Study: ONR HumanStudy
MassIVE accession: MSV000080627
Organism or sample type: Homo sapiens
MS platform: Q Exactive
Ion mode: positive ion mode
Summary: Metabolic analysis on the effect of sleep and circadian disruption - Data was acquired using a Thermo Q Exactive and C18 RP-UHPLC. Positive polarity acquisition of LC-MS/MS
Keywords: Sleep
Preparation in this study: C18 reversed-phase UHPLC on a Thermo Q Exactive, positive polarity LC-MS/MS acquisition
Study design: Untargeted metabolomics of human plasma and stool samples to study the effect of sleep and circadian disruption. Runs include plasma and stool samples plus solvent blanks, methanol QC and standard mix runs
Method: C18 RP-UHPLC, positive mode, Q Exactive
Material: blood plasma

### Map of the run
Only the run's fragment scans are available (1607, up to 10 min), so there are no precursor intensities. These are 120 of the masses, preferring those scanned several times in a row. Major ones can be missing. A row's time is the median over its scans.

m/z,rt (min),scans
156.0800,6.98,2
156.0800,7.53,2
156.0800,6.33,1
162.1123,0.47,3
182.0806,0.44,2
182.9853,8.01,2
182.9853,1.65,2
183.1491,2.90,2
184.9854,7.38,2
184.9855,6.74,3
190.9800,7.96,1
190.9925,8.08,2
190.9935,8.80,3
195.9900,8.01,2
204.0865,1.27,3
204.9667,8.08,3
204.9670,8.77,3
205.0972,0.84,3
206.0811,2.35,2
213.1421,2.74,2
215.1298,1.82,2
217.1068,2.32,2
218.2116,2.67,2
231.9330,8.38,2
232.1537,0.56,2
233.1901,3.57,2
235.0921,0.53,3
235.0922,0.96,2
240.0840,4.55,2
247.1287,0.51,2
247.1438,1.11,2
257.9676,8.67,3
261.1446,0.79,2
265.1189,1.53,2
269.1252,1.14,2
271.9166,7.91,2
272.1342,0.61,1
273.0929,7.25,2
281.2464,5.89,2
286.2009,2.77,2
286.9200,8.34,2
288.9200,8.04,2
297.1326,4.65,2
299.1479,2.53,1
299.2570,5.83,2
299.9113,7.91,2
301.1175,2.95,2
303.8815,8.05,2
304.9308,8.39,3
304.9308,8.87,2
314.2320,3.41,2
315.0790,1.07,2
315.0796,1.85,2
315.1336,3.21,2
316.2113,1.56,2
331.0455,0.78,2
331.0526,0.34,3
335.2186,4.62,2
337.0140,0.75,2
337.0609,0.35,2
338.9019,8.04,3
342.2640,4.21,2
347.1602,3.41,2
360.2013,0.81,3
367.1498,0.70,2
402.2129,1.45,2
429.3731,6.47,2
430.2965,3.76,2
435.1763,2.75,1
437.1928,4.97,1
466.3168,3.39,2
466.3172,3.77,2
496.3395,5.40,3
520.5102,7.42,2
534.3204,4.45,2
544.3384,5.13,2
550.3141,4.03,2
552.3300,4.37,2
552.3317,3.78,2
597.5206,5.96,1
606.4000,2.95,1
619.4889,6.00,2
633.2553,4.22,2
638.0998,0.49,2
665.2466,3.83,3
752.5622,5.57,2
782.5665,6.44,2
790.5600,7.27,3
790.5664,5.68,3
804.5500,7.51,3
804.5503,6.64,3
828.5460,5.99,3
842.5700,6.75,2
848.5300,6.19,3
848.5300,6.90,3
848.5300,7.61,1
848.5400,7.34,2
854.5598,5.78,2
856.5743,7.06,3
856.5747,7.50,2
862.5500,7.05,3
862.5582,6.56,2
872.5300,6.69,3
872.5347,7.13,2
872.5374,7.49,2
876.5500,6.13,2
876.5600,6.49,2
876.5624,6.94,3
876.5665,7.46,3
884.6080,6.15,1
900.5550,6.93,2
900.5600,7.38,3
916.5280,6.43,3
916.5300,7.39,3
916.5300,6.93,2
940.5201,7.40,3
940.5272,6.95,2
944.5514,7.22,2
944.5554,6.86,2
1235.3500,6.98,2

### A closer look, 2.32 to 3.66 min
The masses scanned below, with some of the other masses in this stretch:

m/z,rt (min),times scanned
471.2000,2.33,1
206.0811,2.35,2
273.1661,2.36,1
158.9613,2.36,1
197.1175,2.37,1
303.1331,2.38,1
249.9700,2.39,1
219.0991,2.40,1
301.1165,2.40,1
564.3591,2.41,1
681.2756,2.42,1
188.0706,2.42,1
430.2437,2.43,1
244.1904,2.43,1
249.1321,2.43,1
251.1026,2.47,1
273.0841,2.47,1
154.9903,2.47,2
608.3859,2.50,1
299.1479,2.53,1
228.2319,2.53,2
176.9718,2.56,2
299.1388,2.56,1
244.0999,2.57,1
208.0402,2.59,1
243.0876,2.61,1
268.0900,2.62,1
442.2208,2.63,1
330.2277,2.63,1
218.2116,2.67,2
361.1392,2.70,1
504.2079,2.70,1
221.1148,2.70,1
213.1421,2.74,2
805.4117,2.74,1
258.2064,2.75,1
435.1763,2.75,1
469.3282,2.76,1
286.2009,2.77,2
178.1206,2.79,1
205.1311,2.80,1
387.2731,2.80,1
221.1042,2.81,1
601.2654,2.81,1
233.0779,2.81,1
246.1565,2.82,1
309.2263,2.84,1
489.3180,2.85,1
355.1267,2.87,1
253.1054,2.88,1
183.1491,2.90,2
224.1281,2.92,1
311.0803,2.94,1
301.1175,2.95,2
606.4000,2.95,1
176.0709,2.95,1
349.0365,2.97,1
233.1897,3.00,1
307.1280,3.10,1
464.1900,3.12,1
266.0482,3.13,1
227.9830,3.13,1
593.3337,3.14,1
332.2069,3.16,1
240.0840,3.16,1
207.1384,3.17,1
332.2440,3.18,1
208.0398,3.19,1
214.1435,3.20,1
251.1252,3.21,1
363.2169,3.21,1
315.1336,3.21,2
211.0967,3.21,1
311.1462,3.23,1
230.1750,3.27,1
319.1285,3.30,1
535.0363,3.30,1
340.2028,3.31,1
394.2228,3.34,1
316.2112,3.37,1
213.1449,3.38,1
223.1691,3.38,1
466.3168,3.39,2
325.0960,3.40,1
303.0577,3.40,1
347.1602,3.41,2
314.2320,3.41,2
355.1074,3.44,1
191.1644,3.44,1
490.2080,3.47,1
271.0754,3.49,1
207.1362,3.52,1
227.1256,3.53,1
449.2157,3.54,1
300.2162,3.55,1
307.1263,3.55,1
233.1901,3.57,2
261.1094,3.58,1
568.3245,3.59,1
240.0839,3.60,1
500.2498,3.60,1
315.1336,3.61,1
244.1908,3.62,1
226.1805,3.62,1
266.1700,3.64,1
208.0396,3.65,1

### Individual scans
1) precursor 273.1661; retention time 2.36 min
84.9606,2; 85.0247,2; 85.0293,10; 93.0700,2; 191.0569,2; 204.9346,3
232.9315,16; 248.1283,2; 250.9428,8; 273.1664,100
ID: Likely inorganic or metal-containing ion. This scan alone may not settle the call. Confidence 0.77.

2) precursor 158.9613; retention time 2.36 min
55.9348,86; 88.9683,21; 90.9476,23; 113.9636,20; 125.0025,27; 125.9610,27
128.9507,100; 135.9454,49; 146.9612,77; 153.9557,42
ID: Likely salt cluster ion. Confidence 0.80.

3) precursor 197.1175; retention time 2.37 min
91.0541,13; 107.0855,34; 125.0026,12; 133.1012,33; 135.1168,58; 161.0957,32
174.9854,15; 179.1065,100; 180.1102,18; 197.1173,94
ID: Tentative: Loliolide (C11H16O3, [M+H]+), CC1(C)CC(O)CC2(C)OC(=O)C=C12, or a close isomer.
Annotated peaks: 91.0541 C7H7+ loss of C4H10O3; 107.0855 C8H11+ loss of C3H6O3; 133.1012 C10H13+ loss of CH2O2 + H2O; 135.1168 C10H15+ loss of CH2O3; 161.0957 C11H13O+ loss of 2 H2O; 179.1065 C11H15O2+ loss of H2O; 197.1173 C11H17O3+ precursor

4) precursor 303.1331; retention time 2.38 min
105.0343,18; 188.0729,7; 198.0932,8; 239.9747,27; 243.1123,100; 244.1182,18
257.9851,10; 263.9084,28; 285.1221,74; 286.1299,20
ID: Precursor loses H2O to 285.1221, C2H4O2 to 243.1123. Formula candidates: C16H19N2O4+, score 0.90. Top candidate: [M+H]+ of C16H18N2O4. If C16H19N2O4+: fragment formulas: 285.1221 C16H17N2O3+, 243.1123 C14H15N2O2+, 105.0343 C7H5O+. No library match.

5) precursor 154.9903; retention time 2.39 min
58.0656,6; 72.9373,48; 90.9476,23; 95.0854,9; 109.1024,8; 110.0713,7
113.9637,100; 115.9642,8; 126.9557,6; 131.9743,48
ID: Likely inorganic or metal-containing ion. Confidence 0.80.

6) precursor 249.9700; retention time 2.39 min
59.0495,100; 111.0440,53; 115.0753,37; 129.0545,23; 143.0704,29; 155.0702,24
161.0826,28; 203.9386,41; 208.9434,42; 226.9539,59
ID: Likely inorganic or metal-containing ion. This scan alone may not settle the call. Confidence 0.78.

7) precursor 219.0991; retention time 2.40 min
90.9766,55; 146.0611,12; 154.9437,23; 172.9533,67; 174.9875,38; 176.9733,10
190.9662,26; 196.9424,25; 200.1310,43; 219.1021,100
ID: Comes out with scan 3, and together they fit one molecule, C11H16O3, as [M+H]+ there and [M+Na]+ here. From this scan alone: Formula: undetermined. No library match.

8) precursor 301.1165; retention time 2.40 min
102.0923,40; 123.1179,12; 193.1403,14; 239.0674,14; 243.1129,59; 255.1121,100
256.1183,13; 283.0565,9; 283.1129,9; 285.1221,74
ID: Precursor loses CH2O2 to 255.1121. Formula candidates: C16H17N2O4+, score 0.63. Top candidate: [M+H]+ of C16H16N2O4. If C16H17N2O4+: peaks explained: 255.1121 C15H15N2O2+, 243.1129 C14H15N2O2+. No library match.

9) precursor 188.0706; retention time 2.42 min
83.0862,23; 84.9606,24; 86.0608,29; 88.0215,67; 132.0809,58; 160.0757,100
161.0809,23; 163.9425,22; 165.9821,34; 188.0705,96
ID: Tentative composition C11H10NO2+.

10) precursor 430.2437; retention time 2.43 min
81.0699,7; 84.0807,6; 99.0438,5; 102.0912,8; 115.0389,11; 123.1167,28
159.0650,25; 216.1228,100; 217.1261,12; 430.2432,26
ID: [M+H]+ of C21H35NO8, probably COC(=O)CCC(=O)OCCN1C(C)(C)CC(OC(=O)CCC(=O)OC)CC1(C)C. Confidence 0.78.
Annotated peaks: 81.0699 C6H9+; 84.0807 C5H10N+ tetrahydropyridinium (piperidine type); 99.0438 C5H7O2+; 102.0912 C5H12NO+; 115.0389 C5H7O3+ (piece *C(=O)CCC(=O)OC); 123.1167 C9H15+; 159.0650 C7H11O4+ (piece *CCOC(=O)CCC(=O)OC); 216.1228 C10H18NO4+; 430.2432 C21H36NO8+ precursor
Candidates for C21H35NO8 [M+H]+, with the chance of each: COC(=O)CCC(=O)OCCN1C(C)(C)CC(OC(=O)CCC(=O)OC)CC1(C)C 0.78; not listed 0.22

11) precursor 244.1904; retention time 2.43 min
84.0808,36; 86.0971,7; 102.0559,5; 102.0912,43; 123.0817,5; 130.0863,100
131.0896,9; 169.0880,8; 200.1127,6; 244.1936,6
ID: Likely formula C13H25NO3 ([M+H]+, ion C13H26NO3+). Confidence 0.78. Class: Carboxylic acids and derivatives.
Annotated peaks: 84.0808 C5H10N+ loss of C8H16O3; 86.0971 C5H12N+ loss of C8H14O3; 102.0559 C4H8NO2+ loss of C9H18O; 102.0912 C5H12NO+ loss of C8H14O2; 130.0863 C6H12NO2+ loss of C7H14O

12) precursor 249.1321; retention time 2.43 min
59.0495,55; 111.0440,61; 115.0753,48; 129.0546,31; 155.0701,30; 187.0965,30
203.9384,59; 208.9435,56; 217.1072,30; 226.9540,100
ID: Likely formula C11H20O6 ([M+H]+, ion C11H21O6+). Confidence 0.93.
Annotated peaks: 59.0495 C3H7O+ loss of C8H14O5; 111.0440 C6H7O2+; 115.0753 C6H11O2+ loss of C5H10O4; 129.0546 C6H9O3+ loss of C5H12O3; 155.0701 C8H11O3+; 187.0965 C9H15O4+ loss of C2H6O2; 217.1072 C10H17O5+ loss of CH4O
Candidates for C11H20O6 [M+H]+, with the chance of each: 6-O-[2-(2-hydroxyethoxy)ethyl] 1-O-methyl hexanedioate, COC(=O)CCCCC(=O)OCCOCCO (in silico) 0.07; O=C(O)CCCCCC(=O)OCCOCCO (in silico) 0.04; COCCOC(=O)CCCCC(=O)OCCO (in silico) 0.03; not listed 0.86

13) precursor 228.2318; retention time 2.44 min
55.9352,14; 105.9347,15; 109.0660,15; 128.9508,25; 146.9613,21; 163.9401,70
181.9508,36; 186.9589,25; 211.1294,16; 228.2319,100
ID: Likely inorganic or metal-containing ion. Confidence 0.80.

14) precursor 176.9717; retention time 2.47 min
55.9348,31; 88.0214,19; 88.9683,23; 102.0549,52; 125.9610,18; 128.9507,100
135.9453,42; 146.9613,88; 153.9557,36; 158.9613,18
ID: Likely inorganic or metal-containing ion. Confidence 0.80.

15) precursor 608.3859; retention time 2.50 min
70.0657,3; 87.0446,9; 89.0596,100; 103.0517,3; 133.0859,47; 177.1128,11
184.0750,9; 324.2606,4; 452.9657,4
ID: [M+NH4]+ of C26H54O14: HO-PEG13-OH, OCCOCCOCCOCCOCCOCCOCCOCCOCCOCCOCCOCCOCCO. Confidence 0.96.
Annotated peaks: 87.0446 C4H7O2+; 89.0596 C4H9O2+ (piece *CCOCCO); 133.0859 C6H13O3+ (piece *CCOCCOCCO); 177.1128 C8H17O4+ (piece *CCOCCOCCOCCO); 184.0750 C12H10NO+
Candidates for C26H54O14 [M+NH4]+, with the chance of each: HO-PEG13-OH, OCCOCCOCCOCCOCCOCCOCCOCCOCCOCCOCCOCCOCCO 0.96; not listed 0.04

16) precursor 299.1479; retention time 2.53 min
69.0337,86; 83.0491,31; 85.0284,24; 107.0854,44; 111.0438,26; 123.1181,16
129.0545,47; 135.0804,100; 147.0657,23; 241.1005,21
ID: Likely formula C15H22O6 ([M+H]+, ion C15H23O6+). Confidence 0.95.
Annotated peaks: 69.0337 C4H5O+; 83.0491 C5H7O+; 85.0284 C4H5O2+; 107.0854 C8H11+ loss of C7H12O6; 111.0438 C6H7O2+ loss of C9H16O4; 129.0545 C6H9O3+ loss of C9H14O3; 135.0804 C9H11O+ loss of C6H12O5; 147.0657 C6H11O4+ loss of C9H12O2
Candidates for C15H22O6 [M+H]+, with the chance of each: Cc1ccc(C2OCC(O)C(C(O)C(O)CO)O2)cc1C 0.14; Cc1ccc(C2OC(CO)C(O)C(C(O)CO)O2)cc1C 0.11; Cc1ccc(C2OCC(O)C(C(O)C(O)CO)O2)c(C)c1 0.05; not listed 0.70

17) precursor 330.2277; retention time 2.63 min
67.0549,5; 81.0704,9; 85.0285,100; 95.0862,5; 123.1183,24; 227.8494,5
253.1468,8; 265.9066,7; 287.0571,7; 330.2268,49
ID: Lipid: CAR 10:1;O (C17H31NO5, [M+H]+).
Annotated peaks: 67.0549 C5H7+; 81.0704 C6H9+; 85.0285 C4H5O2+; 95.0862 C7H11+; 330.2268 C17H32NO5+ precursor

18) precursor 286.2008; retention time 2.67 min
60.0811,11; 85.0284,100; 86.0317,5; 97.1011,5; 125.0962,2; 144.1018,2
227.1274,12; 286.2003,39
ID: Ion formula C15H28NO4+; adduct and structure open. Confidence 1.00.
Annotated peaks: 60.0811 C3H10N+; 85.0284 C4H5O2+; 97.1011 C7H13+ loss of C8H15NO4; 227.1274 C12H19O4+ loss of C3H9N; 286.2003 C15H28NO4+ precursor

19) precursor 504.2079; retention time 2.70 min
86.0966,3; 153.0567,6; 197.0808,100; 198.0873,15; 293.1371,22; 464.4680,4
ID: Likely formula C22H30O12 ([M+NH4]+, ion C22H34NO12+). Confidence 0.98.
Annotated peaks: 197.0808 C10H13O4+; 198.0873 C10H14O4+•; 293.1371 C16H21O5+

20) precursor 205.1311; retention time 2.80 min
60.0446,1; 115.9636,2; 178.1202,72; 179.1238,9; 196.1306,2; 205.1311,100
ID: Ion formula C10H18N2NaO+; adduct and structure open. Confidence 0.94.
Annotated peaks: 178.1202 C9H17NNaO+ loss of HCN; 205.1311 C10H18N2NaO+ precursor

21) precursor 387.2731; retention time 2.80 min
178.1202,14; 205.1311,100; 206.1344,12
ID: Ion formula C20H36N4NaO2+; adduct and structure open. Confidence 0.98.
Annotated peaks: 178.1202 C9H17NNaO+; 205.1311 C10H18N2NaO+ loss of C10H18N2O

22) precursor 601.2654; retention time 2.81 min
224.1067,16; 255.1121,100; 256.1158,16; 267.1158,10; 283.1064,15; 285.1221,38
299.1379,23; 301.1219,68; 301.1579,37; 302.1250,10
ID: Likely formula C33H36N4O7 ([M+H]+, ion C33H37N4O7+). Confidence 0.97.
Annotated peaks: 224.1067 C15H14NO+; 255.1121 C15H15N2O2+; 267.1158 C21H15+; 283.1064 C16H15N2O3+; 285.1221 C16H17N2O3+; 299.1379 C17H19N2O3+; 301.1219 C21H17O2+; 301.1579 C22H21O+

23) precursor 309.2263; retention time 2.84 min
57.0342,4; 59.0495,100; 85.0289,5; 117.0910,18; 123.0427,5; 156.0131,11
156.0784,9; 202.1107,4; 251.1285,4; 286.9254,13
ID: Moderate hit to PPG (5), CC(O)COC(C)COC(C)COC(C)COC(C)CO; C15H32O6 as [M+H]+. The formula is firmer than the structure.
Annotated peaks: 57.0342 C3H5O+; 59.0495 C3H7O+; 117.0910 C6H13O2+ loss of C9H20O4

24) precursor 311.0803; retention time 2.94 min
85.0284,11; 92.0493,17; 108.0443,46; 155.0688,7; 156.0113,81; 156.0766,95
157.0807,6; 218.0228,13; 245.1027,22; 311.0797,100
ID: Level 2: Sulfadimethoxine | C12H14N4O4S | [M+H]+ | COc1cc(NS(=O)(=O)c2ccc(N)cc2)nc(OC)n1 The spectrum does not separate it from Sulfadoxine (COc1ncnc(NS(=O)(=O)c2ccc(N)cc2)c1OC).
Annotated peaks: 92.0493 C6H6N+; 108.0443 C6H6NO+; 156.0113 C6H6NO2S+ loss of C6H9N3O2; 156.0766 C6H10N3O2+ loss of C6H5NO2S; 218.0228 C6H8N3O4S+ loss of C6H7N; 245.1027 C12H13N4O2+ loss of H2O2S; 311.0797 C12H15N4O4S+ precursor

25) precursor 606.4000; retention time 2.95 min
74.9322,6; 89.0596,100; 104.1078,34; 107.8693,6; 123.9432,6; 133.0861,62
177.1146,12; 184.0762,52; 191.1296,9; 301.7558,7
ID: By mass alone: 104.1078 C5H14NO+, 89.0596 C4H9O2+. Commonly read as 104.1078 (choline), 89.0596 (polyethylene glycol unit), though other structures fit. Formula candidates: C34H56NO8+, score 0.25. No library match.

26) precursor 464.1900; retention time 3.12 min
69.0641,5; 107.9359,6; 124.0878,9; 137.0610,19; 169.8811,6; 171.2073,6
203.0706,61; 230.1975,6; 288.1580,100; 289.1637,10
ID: Likely formula C23H29NO9 ([M+H]+, ion C23H30NO9+). Confidence 0.95. Class: Organooxygen compounds.
Annotated peaks: 203.0706 C12H11O3+; 288.1580 C17H22NO3+ loss of C6H8O6
Candidates for C23H29NO9 [M+H]+, with the chance of each: COc1cc(C=CC=CC(=O)N2CCCCC2)ccc1OC1OC(C(=O)O)C(O)C(O)C1O (in silico) 0.21; COc1ccc(C=CC=CC(=O)N2CCCCC2)cc1OC1OC(C(=O)O)C(O)C(O)C1O (in silico) 0.03; not listed 0.76

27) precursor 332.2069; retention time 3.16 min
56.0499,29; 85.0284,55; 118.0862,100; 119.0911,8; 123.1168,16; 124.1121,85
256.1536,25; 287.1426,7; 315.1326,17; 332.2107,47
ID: Lipid: CAR 9:1;O2 (C16H29NO6, [M+H]+).
Annotated peaks: 56.0499 C3H6N+; 85.0284 C4H5O2+; 118.0862 C5H12NO2+; 123.1168 C9H15+; 124.1121 C8H14N+; 256.1536 C13H22NO4+ loss of C3H8O2

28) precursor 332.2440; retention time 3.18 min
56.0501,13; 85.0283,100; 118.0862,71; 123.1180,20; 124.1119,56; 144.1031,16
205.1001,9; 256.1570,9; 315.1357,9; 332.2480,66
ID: Level 3: CAR 10:0;O | C17H33NO5 | [M+H]+.
Annotated peaks: 56.0501 C3H6N+; 85.0283 C4H5O2+; 118.0862 C5H12NO2+; 124.1119 C8H14N+

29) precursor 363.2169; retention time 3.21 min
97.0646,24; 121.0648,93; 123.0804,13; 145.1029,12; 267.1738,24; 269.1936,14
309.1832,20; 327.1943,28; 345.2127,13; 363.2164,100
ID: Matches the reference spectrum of Hydrocortisone. Formula C21H30O5, ion [M+H]+, structure C1(=O)C=C2CCC3C(C(O)CC4(C)C3CCC4(O)C(=O)CO)C2(C)CC1.
Annotated peaks: 97.0646 C6H9O+; 121.0648 C8H9O+; 123.0804 C8H11O+; 267.1738 C19H23O+; 309.1832 C21H25O2+ loss of 3 H2O; 327.1943 C21H27O3+ loss of 2 H2O; 363.2164 C21H31O5+ precursor

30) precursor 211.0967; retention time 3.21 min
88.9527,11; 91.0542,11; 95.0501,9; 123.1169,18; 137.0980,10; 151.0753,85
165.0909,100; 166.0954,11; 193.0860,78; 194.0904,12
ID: Likely formula C11H14O4 ([M+H]+, ion C11H15O4+). Confidence 0.98.
Annotated peaks: 91.0542 C7H7+ loss of C4H8O4; 95.0501 C6H7O+ loss of C5H8O3; 123.1169 C9H15+ loss of C2O4; 151.0753 C9H11O2+ loss of C2H4O2; 165.0909 C10H13O2+ loss of CH2O2; 193.0860 C11H13O3+ loss of H2O
Candidates for C11H14O4 [M+H]+, with the chance of each: 3-(3,5-dimethoxyphenyl)propanoic acid, COc1cc(CCC(=O)O)cc(OC)c1 0.41; not listed 0.59

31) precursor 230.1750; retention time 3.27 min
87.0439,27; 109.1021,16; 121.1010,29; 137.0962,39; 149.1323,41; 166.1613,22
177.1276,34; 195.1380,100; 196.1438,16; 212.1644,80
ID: Ion formula C12H24NO3+; adduct and structure open. Confidence 1.00.
Annotated peaks: 87.0439 C4H7O2+ loss of C8H17NO; 109.1021 C8H13+ loss of C4H11NO3; 121.1010 C9H13+; 137.0962 C9H13O+; 149.1323 C11H17+; 177.1276 C12H17O+ loss of 2 H2O + NH3; 195.1380 C12H19O2+ loss of H2O + NH3; 212.1644 C12H22NO2+ loss of H2O

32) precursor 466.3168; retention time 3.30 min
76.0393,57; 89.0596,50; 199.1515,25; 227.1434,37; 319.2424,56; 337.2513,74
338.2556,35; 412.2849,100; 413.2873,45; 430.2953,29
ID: Tentative: glycocholic acid (C26H43NO6, [M+H]+), CC(CCC(=O)NCC(=O)O)C1CCC2C3C(O)CC4CC(O)CCC4(C)C3CC(O)C12C, or a close isomer.
Annotated peaks: 76.0393 C2H6NO2+; 227.1434 C16H19O+; 319.2424 C24H31+; 337.2513 C24H33O+; 412.2849 C26H38NO3+ loss of 3 H2O; 430.2953 C26H40NO4+ loss of 2 H2O

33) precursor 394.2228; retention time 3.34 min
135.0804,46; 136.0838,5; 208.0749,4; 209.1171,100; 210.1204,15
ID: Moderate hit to Bisphenol A bis(2,3-dihydroxypropyl) ether, CC(C)(c1ccc(OCC(O)CO)cc1)c1ccc(OCC(O)CO)cc1; C21H28O6 as [M+NH4]+. The formula is firmer than the structure.
Annotated peaks: 135.0804 C9H11O+; 209.1171 C12H17O3+ loss of C9H15NO3

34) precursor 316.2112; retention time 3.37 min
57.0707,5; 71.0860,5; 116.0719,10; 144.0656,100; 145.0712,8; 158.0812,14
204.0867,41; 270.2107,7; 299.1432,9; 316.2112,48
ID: Likely formula C16H29NO5 ([M+H]+, ion C16H30NO5+). Confidence 0.98.
Annotated peaks: 57.0707 C4H9+; 71.0860 C5H11+; 144.0656 C6H10NO3+ loss of C10H20O2; 158.0812 C7H12NO3+ loss of C9H18O2; 204.0867 C8H14NO5+ loss of C8H16; 316.2112 C16H30NO5+ precursor

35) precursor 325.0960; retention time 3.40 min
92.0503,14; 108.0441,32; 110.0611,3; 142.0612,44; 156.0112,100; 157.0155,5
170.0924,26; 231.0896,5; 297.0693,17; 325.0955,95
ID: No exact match. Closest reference: sulfacytine, CCn1ccc(NS(=O)(=O)c2ccc(N)cc2)nc1=O ([M+H]+ 295.0859), shifted by +30.0106 (+CH2O). So [M+H]+ of C13H16N4O4S. Treat the relationship as a lead only.
Annotated peaks: 92.0503 C6H6N+; 108.0441 C6H6NO+; 142.0612 C5H8N3O2+ loss of C8H9NO2S; 156.0112 C6H6NO2S+ loss of C7H11N3O2; 170.0924 C7H12N3O2+ loss of C6H5NO2S; 325.0955 C13H17N4O4S+ precursor

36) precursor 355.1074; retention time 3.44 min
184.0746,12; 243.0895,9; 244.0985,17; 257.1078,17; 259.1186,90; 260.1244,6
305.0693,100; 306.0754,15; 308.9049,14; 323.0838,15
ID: Likely formula C14H18N4O5S ([M+H]+, ion C14H19N4O5S+). Confidence 0.93.
Annotated peaks: 243.0895 C9H15N4O2S+ loss of C5H4O3; 259.1186 C13H15N4O2+ loss of CH4O3S; 305.0693 C13H13N4O3S+

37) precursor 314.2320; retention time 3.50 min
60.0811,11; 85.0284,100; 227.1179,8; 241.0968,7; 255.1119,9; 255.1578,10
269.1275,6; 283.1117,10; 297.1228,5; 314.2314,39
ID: Fragments are those of a acylcarnitine. Mass fits CAR 10:1, C17H31NO4, as [M+H]+.
Annotated peaks: 60.0811 C3H10N+; 85.0284 C4H5O2+; 255.1578 C14H23O4+ loss of C3H9N; 314.2314 C17H32NO4+ precursor

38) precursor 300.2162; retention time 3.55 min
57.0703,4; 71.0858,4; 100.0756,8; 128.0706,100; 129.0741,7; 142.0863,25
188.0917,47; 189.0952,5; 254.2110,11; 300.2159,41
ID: Likely formula C16H29NO4 ([M+H]+, ion C16H30NO4+). Confidence 0.99.
Annotated peaks: 100.0756 C5H10NO+; 128.0706 C6H10NO2+ loss of C10H20O2; 142.0863 C7H12NO2+ loss of C9H18O2; 188.0917 C8H14NO4+ loss of C8H16; 254.2110 C15H28NO2+ loss of CH2O2; 300.2159 C16H30NO4+ precursor
Candidates for C16H29NO4 [M+H]+, with the chance of each: 4-(2-ethylhexoxy)-4-oxo-2-pyrrolidin-1-ylbutanoic acid, CCCCC(CC)COC(=O)CC(C(=O)O)N1CCCC1 0.22; CCCCC(CC)COC(=O)CCN1CCCC1C(=O)O (in silico) 0.08; not listed 0.70

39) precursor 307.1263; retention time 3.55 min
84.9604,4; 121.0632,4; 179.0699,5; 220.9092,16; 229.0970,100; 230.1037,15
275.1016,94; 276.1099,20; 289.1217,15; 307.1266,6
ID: Likely formula C15H18N2O5 ([M+H]+, ion C15H19N2O5+). Confidence 0.91.
Annotated peaks: 179.0699 C10H11O3+ loss of C5H8N2O2; 229.0970 C13H13N2O2+ loss of C2H6O3; 230.1037 C10H16NO5+ loss of C5H3N; 275.1016 C14H15N2O4+ loss of CH4O; 276.1099 C14H16N2O4+•; 307.1266 C15H19N2O5+ precursor

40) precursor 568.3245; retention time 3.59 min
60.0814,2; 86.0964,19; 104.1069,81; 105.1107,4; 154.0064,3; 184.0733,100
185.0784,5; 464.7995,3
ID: A weak lead: PC 18:1;O2, C26H50NO10P, [M+H]+. Confidence 0.84.
Annotated peaks: 86.0964 C5H12N+; 104.1069 C5H14NO+; 184.0733 C5H15NO4P+

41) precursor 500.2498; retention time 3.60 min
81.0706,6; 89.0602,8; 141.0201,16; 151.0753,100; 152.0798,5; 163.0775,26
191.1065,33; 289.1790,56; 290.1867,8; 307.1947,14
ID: Likely formula C24H34O10 ([M+NH4]+, ion C24H38NO10+). Confidence 0.97.
Annotated peaks: 81.0706 C6H9+; 89.0602 C4H9O2+; 151.0753 C9H11O2+; 191.1065 C12H15O2+; 289.1790 C18H25O3+; 307.1947 C21H25NO+•

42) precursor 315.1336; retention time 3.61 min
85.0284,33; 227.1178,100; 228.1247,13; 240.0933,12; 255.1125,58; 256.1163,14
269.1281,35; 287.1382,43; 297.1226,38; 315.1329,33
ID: Likely formula C17H18N2O4 ([M+H]+, ion C17H19N2O4+). Confidence 0.72.
Annotated peaks: 85.0284 C4H5O2+; 227.1178 C14H15N2O+ loss of C3H4O3; 228.1247 C14H16N2O+•; 255.1125 C15H15N2O2+ loss of C2H4O2; 269.1281 C16H17N2O2+ loss of CH2O2; 287.1382 C16H19N2O3+ loss of CO; 297.1226 C17H17N2O3+ loss of H2O; 315.1329 C17H19N2O4+ precursor
Candidates for C17H18N2O4 [M+H]+, with the chance of each: C=CC1=C(C)C(=O)NC1=Cc1[nH]c(C=O)c(CCC(=O)O)c1C 0.12; C=CC1=C(C)C(=Cc2[nH]c(C=O)c(CCC(=O)O)c2C)NC1=O 0.11; not listed 0.77

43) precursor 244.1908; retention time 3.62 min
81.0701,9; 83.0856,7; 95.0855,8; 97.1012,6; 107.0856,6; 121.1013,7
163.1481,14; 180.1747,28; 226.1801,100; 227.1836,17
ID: Likely formula C13H25NO3 ([M+H]+, ion C13H26NO3+). Confidence 0.98.
Annotated peaks: 81.0701 C6H9+ loss of C7H17NO3; 83.0856 C6H11+ loss of C7H15NO3; 95.0855 C7H11+ loss of C6H15NO3; 97.1012 C7H13+ loss of C6H13NO3; 107.0856 C8H11+; 121.1013 C9H13+; 163.1481 C12H19+; 180.1747 C12H22N+ loss of CH2O2 + H2O; 226.1801 C13H24NO2+ loss of H2O
Candidates for C13H25NO3 [M+H]+, with the chance of each: 13-amino-13-oxotridecanoic acid, NC(=O)CCCCCCCCCCCC(=O)O (in silico) 0.21; not listed 0.79

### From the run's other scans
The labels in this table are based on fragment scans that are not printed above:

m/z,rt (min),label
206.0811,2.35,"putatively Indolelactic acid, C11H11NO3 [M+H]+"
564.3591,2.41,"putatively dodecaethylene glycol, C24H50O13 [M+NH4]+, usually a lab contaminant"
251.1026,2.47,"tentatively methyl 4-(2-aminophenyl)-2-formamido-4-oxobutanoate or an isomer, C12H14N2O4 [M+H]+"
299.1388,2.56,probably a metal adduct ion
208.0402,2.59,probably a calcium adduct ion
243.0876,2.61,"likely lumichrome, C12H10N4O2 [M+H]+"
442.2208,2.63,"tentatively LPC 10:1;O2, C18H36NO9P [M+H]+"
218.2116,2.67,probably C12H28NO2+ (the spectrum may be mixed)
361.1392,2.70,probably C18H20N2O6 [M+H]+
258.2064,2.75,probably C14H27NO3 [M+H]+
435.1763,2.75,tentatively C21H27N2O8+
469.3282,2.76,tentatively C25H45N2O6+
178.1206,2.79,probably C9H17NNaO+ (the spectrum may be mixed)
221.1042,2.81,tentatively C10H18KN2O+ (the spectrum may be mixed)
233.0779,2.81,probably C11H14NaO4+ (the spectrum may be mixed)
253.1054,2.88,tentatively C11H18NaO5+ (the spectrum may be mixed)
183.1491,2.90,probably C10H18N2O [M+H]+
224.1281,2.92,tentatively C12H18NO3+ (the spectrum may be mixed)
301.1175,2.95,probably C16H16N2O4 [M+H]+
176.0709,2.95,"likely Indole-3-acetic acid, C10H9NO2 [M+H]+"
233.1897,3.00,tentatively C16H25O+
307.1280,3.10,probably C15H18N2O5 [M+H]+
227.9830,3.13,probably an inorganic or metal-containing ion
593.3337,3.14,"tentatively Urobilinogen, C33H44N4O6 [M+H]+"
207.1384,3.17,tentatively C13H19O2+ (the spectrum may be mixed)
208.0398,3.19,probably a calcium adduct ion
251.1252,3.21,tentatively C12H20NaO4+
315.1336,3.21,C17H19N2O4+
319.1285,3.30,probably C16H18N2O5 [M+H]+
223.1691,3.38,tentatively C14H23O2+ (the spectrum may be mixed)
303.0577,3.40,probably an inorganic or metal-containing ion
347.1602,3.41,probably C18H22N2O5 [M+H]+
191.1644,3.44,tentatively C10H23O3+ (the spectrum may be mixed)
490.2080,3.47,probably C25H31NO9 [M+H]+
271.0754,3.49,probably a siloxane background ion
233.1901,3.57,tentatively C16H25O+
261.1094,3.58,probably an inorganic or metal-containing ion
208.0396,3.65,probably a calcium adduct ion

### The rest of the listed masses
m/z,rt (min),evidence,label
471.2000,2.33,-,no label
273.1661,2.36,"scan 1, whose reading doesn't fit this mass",no label
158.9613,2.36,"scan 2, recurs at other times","probably a salt cluster ion (perhaps background, or a peak's tail)"
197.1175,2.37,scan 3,"tentatively Loliolide or an isomer, C11H16O3 [M+H]+"
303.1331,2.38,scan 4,no label
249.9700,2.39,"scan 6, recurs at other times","probably an inorganic or metal-containing ion (perhaps background, or a peak's tail)"
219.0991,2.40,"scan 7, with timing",probably [M+Na]+ of the molecule that gives 197.1175 (tentatively Loliolide or an isomer)
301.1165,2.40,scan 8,no label
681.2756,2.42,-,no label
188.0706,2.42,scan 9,tentatively C11H10NO2+
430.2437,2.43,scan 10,"likely COC(=O)CCC(=O)OCCN1C(C)(C)CC(OC(=O)CCC(=O)OC)CC1(C)C, C21H35NO8 [M+H]+, usually a lab contaminant"
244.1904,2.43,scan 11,probably C13H25NO3 [M+H]+
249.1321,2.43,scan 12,probably C11H20O6 [M+H]+
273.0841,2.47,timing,probably [M+Na]+ of the molecule that gives 251.1026 (C12H14N2O4)
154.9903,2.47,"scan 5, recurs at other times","probably an inorganic or metal-containing ion (perhaps background, or a peak's tail)"
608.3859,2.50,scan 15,"HO-PEG13-OH, C26H54O14 [M+NH4]+, usually a lab contaminant"
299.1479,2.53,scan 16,probably C15H22O6 [M+H]+
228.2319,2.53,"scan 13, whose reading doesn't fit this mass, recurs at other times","no label (perhaps background, or a peak's tail)"
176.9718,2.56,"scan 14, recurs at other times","probably an inorganic or metal-containing ion (perhaps background, or a peak's tail)"
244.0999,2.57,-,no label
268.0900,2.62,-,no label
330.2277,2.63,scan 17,"CAR 10:1;O, C17H31NO5 [M+H]+"
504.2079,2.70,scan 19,probably C22H30O12 [M+NH4]+
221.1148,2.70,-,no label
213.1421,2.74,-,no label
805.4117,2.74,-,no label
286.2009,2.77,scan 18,C15H28NO4+
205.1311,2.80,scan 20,C10H18N2NaO+
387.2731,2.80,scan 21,C20H36N4NaO2+
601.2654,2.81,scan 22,probably C33H36N4O7 [M+H]+
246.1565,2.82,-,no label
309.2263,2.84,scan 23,"tentatively PPG (5) or an isomer, C15H32O6 [M+H]+, usually a lab contaminant"
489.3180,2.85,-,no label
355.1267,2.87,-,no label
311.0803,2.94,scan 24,"putatively Sulfadimethoxine or an isomer, C12H14N4O4S [M+H]+, often an added standard"
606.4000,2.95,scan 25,no label
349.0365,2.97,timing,"probably [M+K]+ of the molecule that gives 311.0803 (putatively Sulfadimethoxine or an isomer), often an added standard"
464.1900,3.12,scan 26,probably C23H29NO9 [M+H]+
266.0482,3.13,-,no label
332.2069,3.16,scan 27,"CAR 9:1;O2, C16H29NO6 [M+H]+"
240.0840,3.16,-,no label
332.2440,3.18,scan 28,"CAR 10:0;O, C17H33NO5 [M+H]+"
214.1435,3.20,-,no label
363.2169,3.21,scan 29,"putatively Hydrocortisone, C21H30O5 [M+H]+"
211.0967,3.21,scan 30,probably C11H14O4 [M+H]+
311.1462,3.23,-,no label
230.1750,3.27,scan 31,C12H24NO3+
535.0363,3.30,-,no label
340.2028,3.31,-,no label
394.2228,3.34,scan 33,"tentatively Bisphenol A bis(2,3-dihydroxypropyl) ether or an isomer, C21H28O6 [M+NH4]+, usually a lab contaminant"
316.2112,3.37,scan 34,probably C16H29NO5 [M+H]+
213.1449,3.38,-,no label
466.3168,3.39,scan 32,"tentatively glycocholic acid or an isomer, C26H43NO6 [M+H]+"
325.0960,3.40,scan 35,probably C13H16N4O4S [M+H]+
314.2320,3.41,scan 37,"CAR 10:1, C17H31NO4 [M+H]+"
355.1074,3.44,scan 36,probably C14H18N4O5S [M+H]+
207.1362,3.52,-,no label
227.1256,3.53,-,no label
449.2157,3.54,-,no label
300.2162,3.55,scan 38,probably C16H29NO4 [M+H]+
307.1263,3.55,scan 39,probably C15H18N2O5 [M+H]+
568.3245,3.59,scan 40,"tentatively PC 18:1;O2, C26H50NO10P [M+H]+"
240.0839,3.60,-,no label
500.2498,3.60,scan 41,probably C24H34O10 [M+NH4]+
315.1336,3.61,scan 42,probably C17H18N2O4 [M+H]+
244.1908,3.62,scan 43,probably C13H25NO3 [M+H]+
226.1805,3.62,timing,probably [M+H-H2O]+ of the molecule that gives 244.1908 (C13H25NO3)
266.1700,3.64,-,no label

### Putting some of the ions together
- At 2.37 min, 2 masses probably come from one molecule, tentatively Loliolide or an isomer (C11H16O3): 197.1175 [M+H]+ and 219.0991 [M+Na]+.
- At 2.47 min, 2 masses probably come from one molecule, tentatively methyl 4-(2-aminophenyl)-2-formamido-4-oxobutanoate or an isomer (C12H14N2O4): 251.1026 [M+H]+ and 273.0841 [M+Na]+.
- At 2.94 min, 2 masses probably come from one molecule, putatively Sulfadimethoxine or an isomer (C12H14N4O4S), often an added standard: 311.0803 [M+H]+ and 349.0365 [M+K]+.
- At 3.62 min, 2 masses probably come from one molecule, C13H25NO3: 244.1908 [M+H]+ and 226.1805 [M+H-H2O]+.